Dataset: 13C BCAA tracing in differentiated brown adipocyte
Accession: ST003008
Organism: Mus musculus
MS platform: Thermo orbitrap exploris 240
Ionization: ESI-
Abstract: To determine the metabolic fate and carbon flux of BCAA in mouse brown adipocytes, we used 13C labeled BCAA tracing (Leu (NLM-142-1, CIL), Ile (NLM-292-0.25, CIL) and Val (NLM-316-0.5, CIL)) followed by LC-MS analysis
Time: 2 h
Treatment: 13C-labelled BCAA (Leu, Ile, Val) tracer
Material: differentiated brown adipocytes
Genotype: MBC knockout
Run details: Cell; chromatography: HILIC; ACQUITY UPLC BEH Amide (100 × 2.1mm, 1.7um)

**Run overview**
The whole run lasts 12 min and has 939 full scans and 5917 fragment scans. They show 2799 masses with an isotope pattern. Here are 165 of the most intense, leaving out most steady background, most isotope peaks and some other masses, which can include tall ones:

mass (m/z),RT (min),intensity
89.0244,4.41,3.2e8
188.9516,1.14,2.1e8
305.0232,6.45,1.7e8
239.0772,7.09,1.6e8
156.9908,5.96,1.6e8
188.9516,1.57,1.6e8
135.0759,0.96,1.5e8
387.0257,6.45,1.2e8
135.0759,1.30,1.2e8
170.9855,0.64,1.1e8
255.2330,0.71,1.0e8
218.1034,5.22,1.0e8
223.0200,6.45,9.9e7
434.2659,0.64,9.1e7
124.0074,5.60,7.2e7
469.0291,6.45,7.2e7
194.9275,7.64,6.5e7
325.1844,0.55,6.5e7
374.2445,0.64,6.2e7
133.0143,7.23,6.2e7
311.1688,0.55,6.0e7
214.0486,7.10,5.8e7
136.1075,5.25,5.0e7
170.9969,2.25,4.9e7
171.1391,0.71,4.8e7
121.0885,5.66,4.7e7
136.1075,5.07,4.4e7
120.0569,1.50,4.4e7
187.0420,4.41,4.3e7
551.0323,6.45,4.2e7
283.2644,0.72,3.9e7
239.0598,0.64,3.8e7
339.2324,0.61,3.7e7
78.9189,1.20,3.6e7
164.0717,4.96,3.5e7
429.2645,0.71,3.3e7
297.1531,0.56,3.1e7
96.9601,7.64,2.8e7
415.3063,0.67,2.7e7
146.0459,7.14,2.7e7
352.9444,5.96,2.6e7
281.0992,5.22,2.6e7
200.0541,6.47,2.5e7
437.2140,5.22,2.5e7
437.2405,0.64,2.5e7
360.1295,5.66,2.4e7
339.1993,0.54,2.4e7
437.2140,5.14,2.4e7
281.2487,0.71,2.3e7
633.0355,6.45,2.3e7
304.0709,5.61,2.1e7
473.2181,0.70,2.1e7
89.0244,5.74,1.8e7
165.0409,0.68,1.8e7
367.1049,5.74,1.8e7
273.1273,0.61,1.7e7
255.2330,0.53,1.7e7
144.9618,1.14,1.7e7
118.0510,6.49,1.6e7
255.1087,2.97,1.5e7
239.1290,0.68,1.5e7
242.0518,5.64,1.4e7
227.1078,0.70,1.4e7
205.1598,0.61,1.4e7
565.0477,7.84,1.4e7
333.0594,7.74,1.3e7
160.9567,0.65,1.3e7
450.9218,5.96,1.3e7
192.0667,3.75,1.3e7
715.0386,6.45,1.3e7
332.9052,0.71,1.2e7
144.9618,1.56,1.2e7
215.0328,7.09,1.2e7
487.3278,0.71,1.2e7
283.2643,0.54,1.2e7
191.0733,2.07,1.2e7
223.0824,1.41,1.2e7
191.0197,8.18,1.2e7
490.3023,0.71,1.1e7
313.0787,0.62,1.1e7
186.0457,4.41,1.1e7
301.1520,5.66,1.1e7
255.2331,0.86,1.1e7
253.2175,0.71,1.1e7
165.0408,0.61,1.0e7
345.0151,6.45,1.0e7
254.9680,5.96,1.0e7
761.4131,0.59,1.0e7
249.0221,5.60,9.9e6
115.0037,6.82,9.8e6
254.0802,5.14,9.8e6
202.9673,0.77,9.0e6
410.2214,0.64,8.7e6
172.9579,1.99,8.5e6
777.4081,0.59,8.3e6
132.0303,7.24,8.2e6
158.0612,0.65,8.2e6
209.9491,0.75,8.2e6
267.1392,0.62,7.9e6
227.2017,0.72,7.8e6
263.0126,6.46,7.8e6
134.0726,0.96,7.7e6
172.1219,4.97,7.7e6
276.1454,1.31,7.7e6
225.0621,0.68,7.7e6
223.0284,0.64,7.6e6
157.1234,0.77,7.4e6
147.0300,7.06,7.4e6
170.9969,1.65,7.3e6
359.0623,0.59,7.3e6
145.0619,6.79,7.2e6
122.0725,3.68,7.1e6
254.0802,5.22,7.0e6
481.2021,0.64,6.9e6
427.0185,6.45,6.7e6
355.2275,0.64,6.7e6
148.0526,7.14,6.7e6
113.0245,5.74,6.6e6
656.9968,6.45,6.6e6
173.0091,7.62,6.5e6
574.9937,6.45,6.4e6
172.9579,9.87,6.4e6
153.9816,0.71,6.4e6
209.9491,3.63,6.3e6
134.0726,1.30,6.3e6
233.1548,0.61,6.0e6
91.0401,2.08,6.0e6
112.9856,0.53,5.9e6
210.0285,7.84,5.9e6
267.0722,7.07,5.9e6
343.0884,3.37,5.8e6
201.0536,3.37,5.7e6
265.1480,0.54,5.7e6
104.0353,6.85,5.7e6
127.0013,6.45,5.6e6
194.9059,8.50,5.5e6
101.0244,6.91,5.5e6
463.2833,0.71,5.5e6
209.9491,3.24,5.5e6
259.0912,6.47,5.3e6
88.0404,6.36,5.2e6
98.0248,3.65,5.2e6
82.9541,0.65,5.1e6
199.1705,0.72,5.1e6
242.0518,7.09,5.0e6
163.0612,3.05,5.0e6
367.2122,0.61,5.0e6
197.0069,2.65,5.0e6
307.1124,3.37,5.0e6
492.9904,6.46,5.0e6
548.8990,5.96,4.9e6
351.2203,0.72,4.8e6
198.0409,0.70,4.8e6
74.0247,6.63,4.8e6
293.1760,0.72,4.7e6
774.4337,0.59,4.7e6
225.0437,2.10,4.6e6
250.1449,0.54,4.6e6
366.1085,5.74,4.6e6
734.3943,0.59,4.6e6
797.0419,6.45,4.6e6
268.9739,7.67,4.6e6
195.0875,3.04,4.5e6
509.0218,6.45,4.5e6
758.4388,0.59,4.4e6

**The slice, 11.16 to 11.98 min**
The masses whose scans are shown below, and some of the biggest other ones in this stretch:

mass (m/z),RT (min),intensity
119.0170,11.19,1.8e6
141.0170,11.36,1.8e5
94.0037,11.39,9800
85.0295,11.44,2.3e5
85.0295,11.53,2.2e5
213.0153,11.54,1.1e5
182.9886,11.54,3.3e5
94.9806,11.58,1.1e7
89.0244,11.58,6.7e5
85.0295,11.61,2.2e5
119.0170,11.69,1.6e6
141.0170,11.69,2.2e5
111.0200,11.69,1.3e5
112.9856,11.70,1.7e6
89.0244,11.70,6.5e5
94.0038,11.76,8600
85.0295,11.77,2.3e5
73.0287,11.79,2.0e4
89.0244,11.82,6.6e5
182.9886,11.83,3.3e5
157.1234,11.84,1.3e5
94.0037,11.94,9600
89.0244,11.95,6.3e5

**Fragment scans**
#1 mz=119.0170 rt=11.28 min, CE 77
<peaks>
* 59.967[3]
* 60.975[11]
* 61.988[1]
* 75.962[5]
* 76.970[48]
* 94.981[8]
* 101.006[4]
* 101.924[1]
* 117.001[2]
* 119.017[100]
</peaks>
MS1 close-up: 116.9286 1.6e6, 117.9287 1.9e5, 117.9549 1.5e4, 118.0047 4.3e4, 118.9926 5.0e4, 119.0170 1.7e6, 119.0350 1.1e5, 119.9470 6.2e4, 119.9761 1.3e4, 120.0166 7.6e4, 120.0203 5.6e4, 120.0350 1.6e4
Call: Ion formula probably C4H7O2S-.
Peaks: 119.017: C4H7O2S- (precursor); 101.006: C4H5OS- (H2O lost); 76.970: CHO2S- (C3H6 lost); 60.975: CHOS- (C3H6O lost)

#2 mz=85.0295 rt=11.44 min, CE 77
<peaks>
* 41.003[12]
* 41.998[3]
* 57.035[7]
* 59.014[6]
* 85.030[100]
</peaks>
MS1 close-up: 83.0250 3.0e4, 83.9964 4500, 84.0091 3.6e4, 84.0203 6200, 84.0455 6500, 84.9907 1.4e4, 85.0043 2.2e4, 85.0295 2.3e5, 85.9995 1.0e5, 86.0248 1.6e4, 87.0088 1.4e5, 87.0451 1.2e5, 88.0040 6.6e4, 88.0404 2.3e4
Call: Likely formula C4H6O2 ([M-H]-, ion C4H5O2-).
Ranked candidates for C4H6O2 [M-H]-: 29% Methacrylic acid, C=C(C)C(=O)O; 8% But-3-enoic acid, C=CCC(=O)O; 8% buta-1,3-diene-2,3-diol, C=C(O)C(=C)O; 4% Vinyl acetate, C=COC(C)=O; 51% something else
Peaks: 85.030: C4H5O2- (precursor); 59.014: C2H3O2- (C2H2 lost); 57.035: C3H5O- (CO lost); 41.003: C2HO- (C2H4O lost)

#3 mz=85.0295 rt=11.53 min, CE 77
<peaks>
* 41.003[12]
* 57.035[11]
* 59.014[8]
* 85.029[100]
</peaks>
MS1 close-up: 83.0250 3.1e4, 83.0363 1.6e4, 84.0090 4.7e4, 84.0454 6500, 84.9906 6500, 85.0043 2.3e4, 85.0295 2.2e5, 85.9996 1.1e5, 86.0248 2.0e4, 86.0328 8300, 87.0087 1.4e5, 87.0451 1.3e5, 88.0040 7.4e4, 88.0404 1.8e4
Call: Likely formula C4H6O2 ([M-H]-, ion C4H5O2-).
Ranked candidates for C4H6O2 [M-H]-: 29% Methacrylic acid, C=C(C)C(=O)O; 8% But-3-enoic acid, C=CCC(=O)O; 8% buta-1,3-diene-2,3-diol, C=C(O)C(=C)O; 4% Vinyl acetate, C=COC(C)=O; 51% something else
Peaks: 85.029: C4H5O2- (precursor); 59.014: C2H3O2- (C2H2 lost); 57.035: C3H5O- (CO lost); 41.003: C2HO- (C2H4O lost)

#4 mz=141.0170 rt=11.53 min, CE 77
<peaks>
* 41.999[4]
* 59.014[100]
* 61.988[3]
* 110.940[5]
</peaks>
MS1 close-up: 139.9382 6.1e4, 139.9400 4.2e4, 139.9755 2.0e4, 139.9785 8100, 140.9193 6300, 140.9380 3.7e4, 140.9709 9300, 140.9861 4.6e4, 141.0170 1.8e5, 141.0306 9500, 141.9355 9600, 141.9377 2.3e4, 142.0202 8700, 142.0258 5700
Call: The ion is C4H6NaO4-. Another ion of the same compound would help confirm this.
Peaks: 59.014: C2H3O2- (C2H3NaO2 lost)

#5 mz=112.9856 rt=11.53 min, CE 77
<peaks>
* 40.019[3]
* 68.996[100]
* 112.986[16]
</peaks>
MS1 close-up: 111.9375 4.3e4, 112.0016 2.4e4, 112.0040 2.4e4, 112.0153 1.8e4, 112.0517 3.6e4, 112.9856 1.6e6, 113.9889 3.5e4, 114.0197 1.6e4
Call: The ion is C2F3O2-. Class: Carboxylic acids and derivatives. Possibly formed in the source.
Peaks: 112.986: C2F3O2- (precursor); 68.996: CF3- (CO2 lost)

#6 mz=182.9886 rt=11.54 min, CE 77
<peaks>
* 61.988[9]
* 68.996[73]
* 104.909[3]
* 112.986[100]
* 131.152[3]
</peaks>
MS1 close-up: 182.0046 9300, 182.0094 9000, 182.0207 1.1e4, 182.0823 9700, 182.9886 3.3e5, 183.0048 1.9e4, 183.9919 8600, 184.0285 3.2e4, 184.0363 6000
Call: The ion is C3HF6O2-. Class: Organooxygen compounds.
Peaks: 112.986: C2F3O2- (CHF3 lost); 68.996: CF3-

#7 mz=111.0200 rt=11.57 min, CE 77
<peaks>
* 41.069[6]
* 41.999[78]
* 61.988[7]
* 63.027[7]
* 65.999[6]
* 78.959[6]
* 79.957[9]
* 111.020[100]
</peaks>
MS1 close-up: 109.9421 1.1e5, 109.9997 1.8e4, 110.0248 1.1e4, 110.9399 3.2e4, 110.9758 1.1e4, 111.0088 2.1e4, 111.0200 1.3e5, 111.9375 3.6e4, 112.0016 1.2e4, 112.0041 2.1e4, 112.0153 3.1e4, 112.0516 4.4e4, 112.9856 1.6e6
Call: Likely formula C4H4N2O2 ([M-H]-, ion C4H3N2O2-).
Ranked candidates for C4H4N2O2 [M-H]-: 36% Uracil, O=c1cc[nH]c(=O)[nH]1; 5% 2-methylideneimidazolidine-4,5-dione, C=C1NC(=O)C(=O)N1; 3% 5-methylimidazole-2,4-dione, CC1=NC(=O)NC1=O; 3% pyrazine-2,5-diol, Oc1cnc(O)cn1; 53% something else
Peaks: 111.020: C4H3N2O2- (precursor); 65.999: C3NO- (CH3NO lost); 41.999: CNO- (C3H3NO lost)

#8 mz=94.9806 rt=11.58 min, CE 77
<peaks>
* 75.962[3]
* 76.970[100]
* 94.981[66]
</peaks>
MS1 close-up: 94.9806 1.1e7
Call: The ion is CH3O3S-. Possibly formed in the source.
Peaks: 94.981: CH3O3S- (precursor); 76.970: CHO2S- (H2O lost)

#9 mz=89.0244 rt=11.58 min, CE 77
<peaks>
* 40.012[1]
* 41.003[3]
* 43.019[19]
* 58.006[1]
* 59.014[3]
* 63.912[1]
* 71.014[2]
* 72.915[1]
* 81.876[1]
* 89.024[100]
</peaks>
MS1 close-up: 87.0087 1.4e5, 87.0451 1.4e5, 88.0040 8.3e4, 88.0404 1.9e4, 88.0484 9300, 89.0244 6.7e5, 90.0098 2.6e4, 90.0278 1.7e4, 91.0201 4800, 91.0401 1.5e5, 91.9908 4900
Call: The ion is C3H5O3-.
Peaks: 89.024: C3H5O3- (precursor); 71.014: C3H3O2- (H2O lost); 59.014: C2H3O2- (CH2O lost); 43.019: C2H3O- (CH2O2 lost); 41.003: C2HO- (CH4O2 lost)

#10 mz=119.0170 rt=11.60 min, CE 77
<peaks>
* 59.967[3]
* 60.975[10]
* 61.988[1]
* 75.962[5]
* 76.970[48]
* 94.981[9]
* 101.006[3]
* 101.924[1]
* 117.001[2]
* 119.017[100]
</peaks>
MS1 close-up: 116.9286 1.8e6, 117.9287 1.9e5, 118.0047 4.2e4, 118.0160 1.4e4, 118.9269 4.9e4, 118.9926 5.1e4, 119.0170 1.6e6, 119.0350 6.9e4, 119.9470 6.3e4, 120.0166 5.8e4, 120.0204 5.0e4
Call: Ion formula probably C4H7O2S-.
Peaks: 119.017: C4H7O2S- (precursor); 101.006: C4H5OS- (H2O lost); 76.970: CHO2S- (C3H6 lost); 60.975: CHOS- (C3H6O lost)

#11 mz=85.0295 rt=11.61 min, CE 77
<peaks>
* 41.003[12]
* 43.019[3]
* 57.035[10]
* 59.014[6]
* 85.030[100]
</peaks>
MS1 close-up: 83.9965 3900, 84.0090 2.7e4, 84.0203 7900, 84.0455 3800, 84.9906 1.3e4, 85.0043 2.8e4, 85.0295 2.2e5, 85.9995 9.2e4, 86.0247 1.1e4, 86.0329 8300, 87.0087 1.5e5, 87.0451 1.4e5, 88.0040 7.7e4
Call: The ion is C4H5O2-.
Peaks: 85.030: C4H5O2- (precursor); 59.014: C2H3O2- (C2H2 lost); 57.035: C3H5O- (CO lost); 43.019: C2H3O- (C2H2O lost); 41.003: C2HO- (C2H4O lost)

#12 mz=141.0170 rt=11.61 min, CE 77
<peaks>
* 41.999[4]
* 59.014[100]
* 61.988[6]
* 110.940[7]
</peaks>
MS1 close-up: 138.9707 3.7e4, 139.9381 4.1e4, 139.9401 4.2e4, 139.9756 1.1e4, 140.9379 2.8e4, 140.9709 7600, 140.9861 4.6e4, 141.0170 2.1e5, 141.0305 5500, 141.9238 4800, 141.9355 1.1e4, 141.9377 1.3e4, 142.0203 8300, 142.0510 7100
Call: The ion is C4H6NaO4-. Another ion of the same compound would help confirm this.
Peaks: 59.014: C2H3O2- (C2H3NaO2 lost)

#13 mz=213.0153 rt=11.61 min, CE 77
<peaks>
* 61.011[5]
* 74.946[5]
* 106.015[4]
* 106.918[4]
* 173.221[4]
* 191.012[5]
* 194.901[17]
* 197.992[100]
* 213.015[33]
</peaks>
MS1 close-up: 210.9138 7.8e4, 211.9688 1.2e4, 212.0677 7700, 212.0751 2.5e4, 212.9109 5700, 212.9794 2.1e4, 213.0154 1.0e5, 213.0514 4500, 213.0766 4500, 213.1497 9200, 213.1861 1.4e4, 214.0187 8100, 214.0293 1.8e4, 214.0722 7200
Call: The ion is C7H5N2O6-. Class: Phenols.

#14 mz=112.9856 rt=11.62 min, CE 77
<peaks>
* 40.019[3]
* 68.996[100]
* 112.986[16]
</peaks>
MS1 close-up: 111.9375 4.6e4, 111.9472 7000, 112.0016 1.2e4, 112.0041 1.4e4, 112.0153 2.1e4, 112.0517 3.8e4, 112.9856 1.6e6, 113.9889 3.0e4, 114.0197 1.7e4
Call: The ion is C2F3O2-. Class: Carboxylic acids and derivatives. Possibly formed in the source.
Peaks: 112.986: C2F3O2- (precursor); 68.996: CF3- (CO2 lost)

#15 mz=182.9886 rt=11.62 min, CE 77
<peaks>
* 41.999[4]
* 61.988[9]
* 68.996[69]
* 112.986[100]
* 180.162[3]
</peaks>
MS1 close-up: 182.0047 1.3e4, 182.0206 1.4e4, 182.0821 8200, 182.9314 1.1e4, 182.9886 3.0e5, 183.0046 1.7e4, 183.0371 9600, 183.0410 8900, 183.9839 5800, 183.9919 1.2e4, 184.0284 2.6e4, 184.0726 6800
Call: The ion is C3HF6O2-. Class: Organooxygen compounds.
Peaks: 112.986: C2F3O2- (CHF3 lost); 68.996: CF3-

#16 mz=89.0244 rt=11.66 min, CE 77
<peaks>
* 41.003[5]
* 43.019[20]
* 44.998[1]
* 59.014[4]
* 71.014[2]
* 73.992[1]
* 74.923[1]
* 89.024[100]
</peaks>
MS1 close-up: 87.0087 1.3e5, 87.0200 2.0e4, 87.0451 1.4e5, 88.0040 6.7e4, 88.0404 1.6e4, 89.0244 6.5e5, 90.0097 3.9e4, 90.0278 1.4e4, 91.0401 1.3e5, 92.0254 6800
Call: The ion is C3H5O3-.
Peaks: 89.024: C3H5O3- (precursor); 71.014: C3H3O2- (H2O lost); 59.014: C2H3O2- (CH2O lost); 44.998: CHO2- (C2H4O lost); 43.019: C2H3O- (CH2O2 lost); 41.003: C2HO- (CH4O2 lost)

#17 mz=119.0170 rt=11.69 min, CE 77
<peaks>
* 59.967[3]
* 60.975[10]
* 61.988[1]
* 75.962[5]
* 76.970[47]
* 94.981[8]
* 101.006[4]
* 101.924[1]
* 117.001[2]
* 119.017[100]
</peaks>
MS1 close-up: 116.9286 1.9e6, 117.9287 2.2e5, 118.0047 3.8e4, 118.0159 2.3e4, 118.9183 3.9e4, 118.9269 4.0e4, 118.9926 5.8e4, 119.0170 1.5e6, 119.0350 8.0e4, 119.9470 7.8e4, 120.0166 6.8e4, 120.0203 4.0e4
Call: Ion formula probably C4H7O2S-. Class: Sulfonyls.
Peaks: 119.017: C4H7O2S- (precursor); 101.006: C4H5OS- (H2O lost); 76.970: CHO2S- (C3H6 lost); 60.975: CHOS- (C3H6O lost)

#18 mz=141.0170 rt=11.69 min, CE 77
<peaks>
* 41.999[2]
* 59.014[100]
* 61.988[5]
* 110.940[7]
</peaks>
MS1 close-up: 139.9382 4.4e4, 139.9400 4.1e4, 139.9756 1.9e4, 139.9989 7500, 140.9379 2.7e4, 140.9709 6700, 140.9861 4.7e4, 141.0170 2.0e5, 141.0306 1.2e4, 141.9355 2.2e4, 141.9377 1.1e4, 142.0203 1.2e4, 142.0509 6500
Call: The ion is C4H6NaO4-. Another ion of the same compound would help confirm this.
Peaks: 59.014: C2H3O2- (C2H3NaO2 lost)

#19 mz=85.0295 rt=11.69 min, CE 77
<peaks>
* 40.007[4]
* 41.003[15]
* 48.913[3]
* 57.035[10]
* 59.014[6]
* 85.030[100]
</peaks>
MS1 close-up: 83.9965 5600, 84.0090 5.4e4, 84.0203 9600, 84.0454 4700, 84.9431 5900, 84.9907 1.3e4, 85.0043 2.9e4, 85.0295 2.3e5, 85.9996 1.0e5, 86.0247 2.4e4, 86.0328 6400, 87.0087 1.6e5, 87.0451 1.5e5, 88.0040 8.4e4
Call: Likely formula C4H6O2 ([M-H]-, ion C4H5O2-).
Ranked candidates for C4H6O2 [M-H]-: 29% Methacrylic acid, C=C(C)C(=O)O; 8% But-3-enoic acid, C=CCC(=O)O; 8% buta-1,3-diene-2,3-diol, C=C(O)C(=C)O; 4% Vinyl acetate, C=COC(C)=O; 51% something else
Peaks: 85.030: C4H5O2- (precursor); 59.014: C2H3O2- (C2H2 lost); 57.035: C3H5O- (CO lost); 41.003: C2HO- (C2H4O lost)

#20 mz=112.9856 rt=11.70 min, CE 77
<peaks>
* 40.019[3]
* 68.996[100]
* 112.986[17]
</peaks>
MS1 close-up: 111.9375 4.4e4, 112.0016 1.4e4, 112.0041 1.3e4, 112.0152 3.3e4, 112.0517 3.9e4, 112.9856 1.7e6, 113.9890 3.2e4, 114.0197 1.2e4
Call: The ion is C2F3O2-. Possibly formed in the source.
Peaks: 112.986: C2F3O2- (precursor); 68.996: CF3- (CO2 lost)

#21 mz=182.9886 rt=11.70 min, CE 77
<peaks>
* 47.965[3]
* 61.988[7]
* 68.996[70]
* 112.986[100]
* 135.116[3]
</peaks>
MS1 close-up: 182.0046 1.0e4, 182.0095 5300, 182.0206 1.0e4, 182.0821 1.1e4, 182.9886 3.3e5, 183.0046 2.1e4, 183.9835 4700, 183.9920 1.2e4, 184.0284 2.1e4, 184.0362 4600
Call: The ion is C3HF6O2-. Class: Organooxygen compounds.
Peaks: 112.986: C2F3O2- (CHF3 lost); 68.996: CF3-

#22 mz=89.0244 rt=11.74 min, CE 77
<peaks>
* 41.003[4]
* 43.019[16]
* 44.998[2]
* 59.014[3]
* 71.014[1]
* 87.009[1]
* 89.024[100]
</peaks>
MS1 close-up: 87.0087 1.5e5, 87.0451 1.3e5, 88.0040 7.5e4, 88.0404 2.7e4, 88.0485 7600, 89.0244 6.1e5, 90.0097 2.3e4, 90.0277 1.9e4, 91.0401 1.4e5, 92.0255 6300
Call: The ion is C3H5O3-.
Peaks: 89.024: C3H5O3- (precursor); 71.014: C3H3O2- (H2O lost); 59.014: C2H3O2- (CH2O lost); 44.998: CHO2- (C2H4O lost); 43.019: C2H3O- (CH2O2 lost); 41.003: C2HO- (CH4O2 lost)

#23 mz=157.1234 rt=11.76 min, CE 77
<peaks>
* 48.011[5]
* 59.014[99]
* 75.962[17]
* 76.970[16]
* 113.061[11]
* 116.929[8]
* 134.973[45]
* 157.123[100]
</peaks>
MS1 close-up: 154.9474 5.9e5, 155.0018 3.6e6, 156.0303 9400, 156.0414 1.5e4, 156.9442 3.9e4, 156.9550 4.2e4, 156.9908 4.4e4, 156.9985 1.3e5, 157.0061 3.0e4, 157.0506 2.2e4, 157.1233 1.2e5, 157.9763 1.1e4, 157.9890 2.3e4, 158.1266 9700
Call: Likely formula C9H18O2 ([M-H]-, ion C9H17O2-).
Ranked candidates for C9H18O2 [M-H]-: 35% Heptyl acetate, CCCCCCCOC(C)=O; 65% something else
Peaks: 157.123: C9H17O2- (precursor); 113.061: C6H9O2- (C3H8 lost); 59.014: C2H3O2- (C7H14 lost)

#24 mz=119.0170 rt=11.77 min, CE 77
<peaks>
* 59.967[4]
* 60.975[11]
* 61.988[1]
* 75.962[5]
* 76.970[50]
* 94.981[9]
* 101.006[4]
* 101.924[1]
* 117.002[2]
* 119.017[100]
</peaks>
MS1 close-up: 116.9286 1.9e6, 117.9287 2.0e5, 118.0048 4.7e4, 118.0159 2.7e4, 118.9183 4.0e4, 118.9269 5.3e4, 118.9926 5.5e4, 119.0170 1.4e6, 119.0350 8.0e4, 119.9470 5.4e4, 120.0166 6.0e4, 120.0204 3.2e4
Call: Ion formula probably C4H7O2S-. Class: Sulfonyls.
Peaks: 119.017: C4H7O2S- (precursor); 101.006: C4H5OS- (H2O lost); 76.970: CHO2S- (C3H6 lost); 60.975: CHOS- (C3H6O lost)

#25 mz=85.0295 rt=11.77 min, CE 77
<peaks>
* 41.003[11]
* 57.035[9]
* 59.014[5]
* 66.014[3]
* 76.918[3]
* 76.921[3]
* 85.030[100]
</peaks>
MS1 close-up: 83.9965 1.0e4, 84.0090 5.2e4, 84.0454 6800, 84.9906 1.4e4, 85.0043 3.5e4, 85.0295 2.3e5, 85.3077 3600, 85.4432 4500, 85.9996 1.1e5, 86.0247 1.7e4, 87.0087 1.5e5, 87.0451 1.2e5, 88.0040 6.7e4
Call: Likely formula C4H6O2 ([M-H]-, ion C4H5O2-).
Ranked candidates for C4H6O2 [M-H]-: 15% Methacrylic acid, C=C(C)C(=O)O; 8% But-3-enoic acid, C=CCC(=O)O; 8% buta-1,3-diene-2,3-diol, C=C(O)C(=C)O; 4% Vinyl acetate, C=COC(C)=O; 65% something else
Peaks: 85.030: C4H5O2- (precursor); 59.014: C2H3O2- (C2H2 lost); 57.035: C3H5O- (CO lost); 41.003: C2HO- (C2H4O lost)

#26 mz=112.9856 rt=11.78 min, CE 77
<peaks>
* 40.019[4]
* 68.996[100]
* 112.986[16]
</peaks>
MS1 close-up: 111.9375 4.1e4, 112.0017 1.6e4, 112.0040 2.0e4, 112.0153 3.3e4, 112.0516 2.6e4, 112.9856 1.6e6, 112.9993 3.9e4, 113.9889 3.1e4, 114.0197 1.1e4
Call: The ion is C2F3O2-. Class: Carboxylic acids and derivatives. Possibly formed in the source.
Peaks: 112.986: C2F3O2- (precursor); 68.996: CF3- (CO2 lost)

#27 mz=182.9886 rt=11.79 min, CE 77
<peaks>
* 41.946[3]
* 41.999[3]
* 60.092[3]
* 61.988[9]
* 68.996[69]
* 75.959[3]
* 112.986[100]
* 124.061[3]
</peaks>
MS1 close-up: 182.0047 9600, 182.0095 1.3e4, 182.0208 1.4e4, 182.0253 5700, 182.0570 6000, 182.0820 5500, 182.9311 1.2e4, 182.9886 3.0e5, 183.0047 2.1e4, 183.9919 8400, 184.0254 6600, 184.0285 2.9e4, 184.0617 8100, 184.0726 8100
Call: The ion is C3HF6O2-.
Peaks: 112.986: C2F3O2- (CHF3 lost); 68.996: CF3-

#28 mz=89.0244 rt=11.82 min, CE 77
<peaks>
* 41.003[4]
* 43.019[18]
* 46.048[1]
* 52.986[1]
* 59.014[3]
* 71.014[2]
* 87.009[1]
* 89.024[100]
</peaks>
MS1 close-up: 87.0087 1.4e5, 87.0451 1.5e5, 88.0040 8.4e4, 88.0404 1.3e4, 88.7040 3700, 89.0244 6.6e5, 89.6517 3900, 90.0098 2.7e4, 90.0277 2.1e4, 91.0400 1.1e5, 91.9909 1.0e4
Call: The ion is C3H5O3-.
Peaks: 89.024: C3H5O3- (precursor); 71.014: C3H3O2- (H2O lost); 59.014: C2H3O2- (CH2O lost); 43.019: C2H3O- (CH2O2 lost); 41.003: C2HO- (CH4O2 lost)

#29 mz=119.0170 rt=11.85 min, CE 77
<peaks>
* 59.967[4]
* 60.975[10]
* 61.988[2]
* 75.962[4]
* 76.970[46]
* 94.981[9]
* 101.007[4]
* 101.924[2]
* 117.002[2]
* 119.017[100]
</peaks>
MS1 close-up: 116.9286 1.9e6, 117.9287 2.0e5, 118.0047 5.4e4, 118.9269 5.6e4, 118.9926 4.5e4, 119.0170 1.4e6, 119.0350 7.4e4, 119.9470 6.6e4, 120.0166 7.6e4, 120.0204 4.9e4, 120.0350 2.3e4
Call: Ion formula probably C4H7O2S-. Class: Sulfonyls.
Peaks: 119.017: C4H7O2S- (precursor); 101.007: C4H5OS- (H2O lost); 76.970: CHO2S- (C3H6 lost); 60.975: CHOS- (C3H6O lost)

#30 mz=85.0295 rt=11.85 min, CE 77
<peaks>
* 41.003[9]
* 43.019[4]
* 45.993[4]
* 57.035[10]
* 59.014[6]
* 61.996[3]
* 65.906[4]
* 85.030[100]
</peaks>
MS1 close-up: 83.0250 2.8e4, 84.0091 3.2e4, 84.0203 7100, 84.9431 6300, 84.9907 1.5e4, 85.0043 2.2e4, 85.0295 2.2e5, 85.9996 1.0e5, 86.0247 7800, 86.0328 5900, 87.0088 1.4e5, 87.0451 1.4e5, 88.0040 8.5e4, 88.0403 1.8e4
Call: Likely formula C4H6O2 ([M-H]-, ion C4H5O2-).
Peaks: 85.030: C4H5O2- (precursor); 59.014: C2H3O2- (C2H2 lost); 57.035: C3H5O- (CO lost); 43.019: C2H3O- (C2H2O lost); 41.003: C2HO- (C2H4O lost)

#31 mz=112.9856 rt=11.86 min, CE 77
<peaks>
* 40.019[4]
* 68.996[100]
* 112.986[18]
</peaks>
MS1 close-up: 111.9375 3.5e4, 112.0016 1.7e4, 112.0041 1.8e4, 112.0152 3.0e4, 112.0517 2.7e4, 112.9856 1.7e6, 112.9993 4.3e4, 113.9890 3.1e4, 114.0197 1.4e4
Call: The ion is C2F3O2-. Class: Carboxylic acids and derivatives. Possibly formed in the source.
Peaks: 112.986: C2F3O2- (precursor); 68.996: CF3- (CO2 lost)

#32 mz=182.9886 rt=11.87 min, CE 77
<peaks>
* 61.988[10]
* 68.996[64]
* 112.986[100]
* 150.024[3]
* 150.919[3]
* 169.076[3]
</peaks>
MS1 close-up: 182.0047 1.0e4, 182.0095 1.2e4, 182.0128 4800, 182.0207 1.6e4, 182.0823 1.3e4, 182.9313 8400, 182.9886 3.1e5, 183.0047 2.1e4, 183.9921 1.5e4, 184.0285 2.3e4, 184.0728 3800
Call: The ion is C3HF6O2-. Class: Organooxygen compounds.
Peaks: 112.986: C2F3O2- (CHF3 lost); 68.996: CF3-

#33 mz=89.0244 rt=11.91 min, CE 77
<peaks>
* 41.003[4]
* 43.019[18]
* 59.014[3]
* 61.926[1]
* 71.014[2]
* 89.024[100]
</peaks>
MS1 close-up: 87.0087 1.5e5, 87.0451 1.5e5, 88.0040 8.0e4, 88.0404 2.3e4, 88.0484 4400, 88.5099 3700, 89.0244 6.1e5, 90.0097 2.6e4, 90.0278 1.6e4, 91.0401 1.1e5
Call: The ion is C3H5O3-.
Peaks: 89.024: C3H5O3- (precursor); 71.014: C3H3O2- (H2O lost); 59.014: C2H3O2- (CH2O lost); 43.019: C2H3O- (CH2O2 lost); 41.003: C2HO- (CH4O2 lost)

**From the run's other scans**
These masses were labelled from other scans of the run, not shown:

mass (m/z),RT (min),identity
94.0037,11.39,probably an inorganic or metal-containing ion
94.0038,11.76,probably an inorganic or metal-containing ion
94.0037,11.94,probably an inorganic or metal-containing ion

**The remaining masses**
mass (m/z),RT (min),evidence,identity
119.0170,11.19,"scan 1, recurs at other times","tentatively C4H7O2S- (perhaps background, or a peak's tail)"
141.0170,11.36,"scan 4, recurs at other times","probably C4H6NaO4- (perhaps background, or a peak's tail)"
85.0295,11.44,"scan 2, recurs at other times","probably C4H6O2 [M-H]- (perhaps background, or a peak's tail)"
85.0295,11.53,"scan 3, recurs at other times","probably C4H6O2 [M-H]- (perhaps background, or a peak's tail)"
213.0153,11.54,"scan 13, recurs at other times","C7H5N2O6- (perhaps background, or a peak's tail)"
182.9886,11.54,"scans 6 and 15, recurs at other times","C3HF6O2- (perhaps background, or a peak's tail)"
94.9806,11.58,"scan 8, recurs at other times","probably CH3O3S- (perhaps background, or a peak's tail)"
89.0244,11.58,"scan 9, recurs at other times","C3H5O3- (perhaps background, or a peak's tail)"
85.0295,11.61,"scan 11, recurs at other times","C4H5O2- (perhaps background, or a peak's tail)"
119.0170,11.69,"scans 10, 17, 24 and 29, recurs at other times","tentatively C4H7O2S- (perhaps background, or a peak's tail)"
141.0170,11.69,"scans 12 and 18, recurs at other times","probably C4H6NaO4- (perhaps background, or a peak's tail)"
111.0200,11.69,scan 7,probably C4H4N2O2 [M-H]-
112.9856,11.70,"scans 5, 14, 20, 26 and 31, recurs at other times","C2F3O2- (perhaps background, or a peak's tail)"
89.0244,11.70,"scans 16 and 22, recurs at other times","C3H5O3- (perhaps background, or a peak's tail)"
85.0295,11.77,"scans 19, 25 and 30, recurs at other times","probably C4H6O2 [M-H]- (perhaps background, or a peak's tail)"
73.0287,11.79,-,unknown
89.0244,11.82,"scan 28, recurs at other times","C3H5O3- (perhaps background, or a peak's tail)"
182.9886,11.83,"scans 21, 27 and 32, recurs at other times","C3HF6O2- (perhaps background, or a peak's tail)"
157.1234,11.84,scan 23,probably C9H18O2 [M-H]-
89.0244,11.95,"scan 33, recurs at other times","C3H5O3- (perhaps background, or a peak's tail)"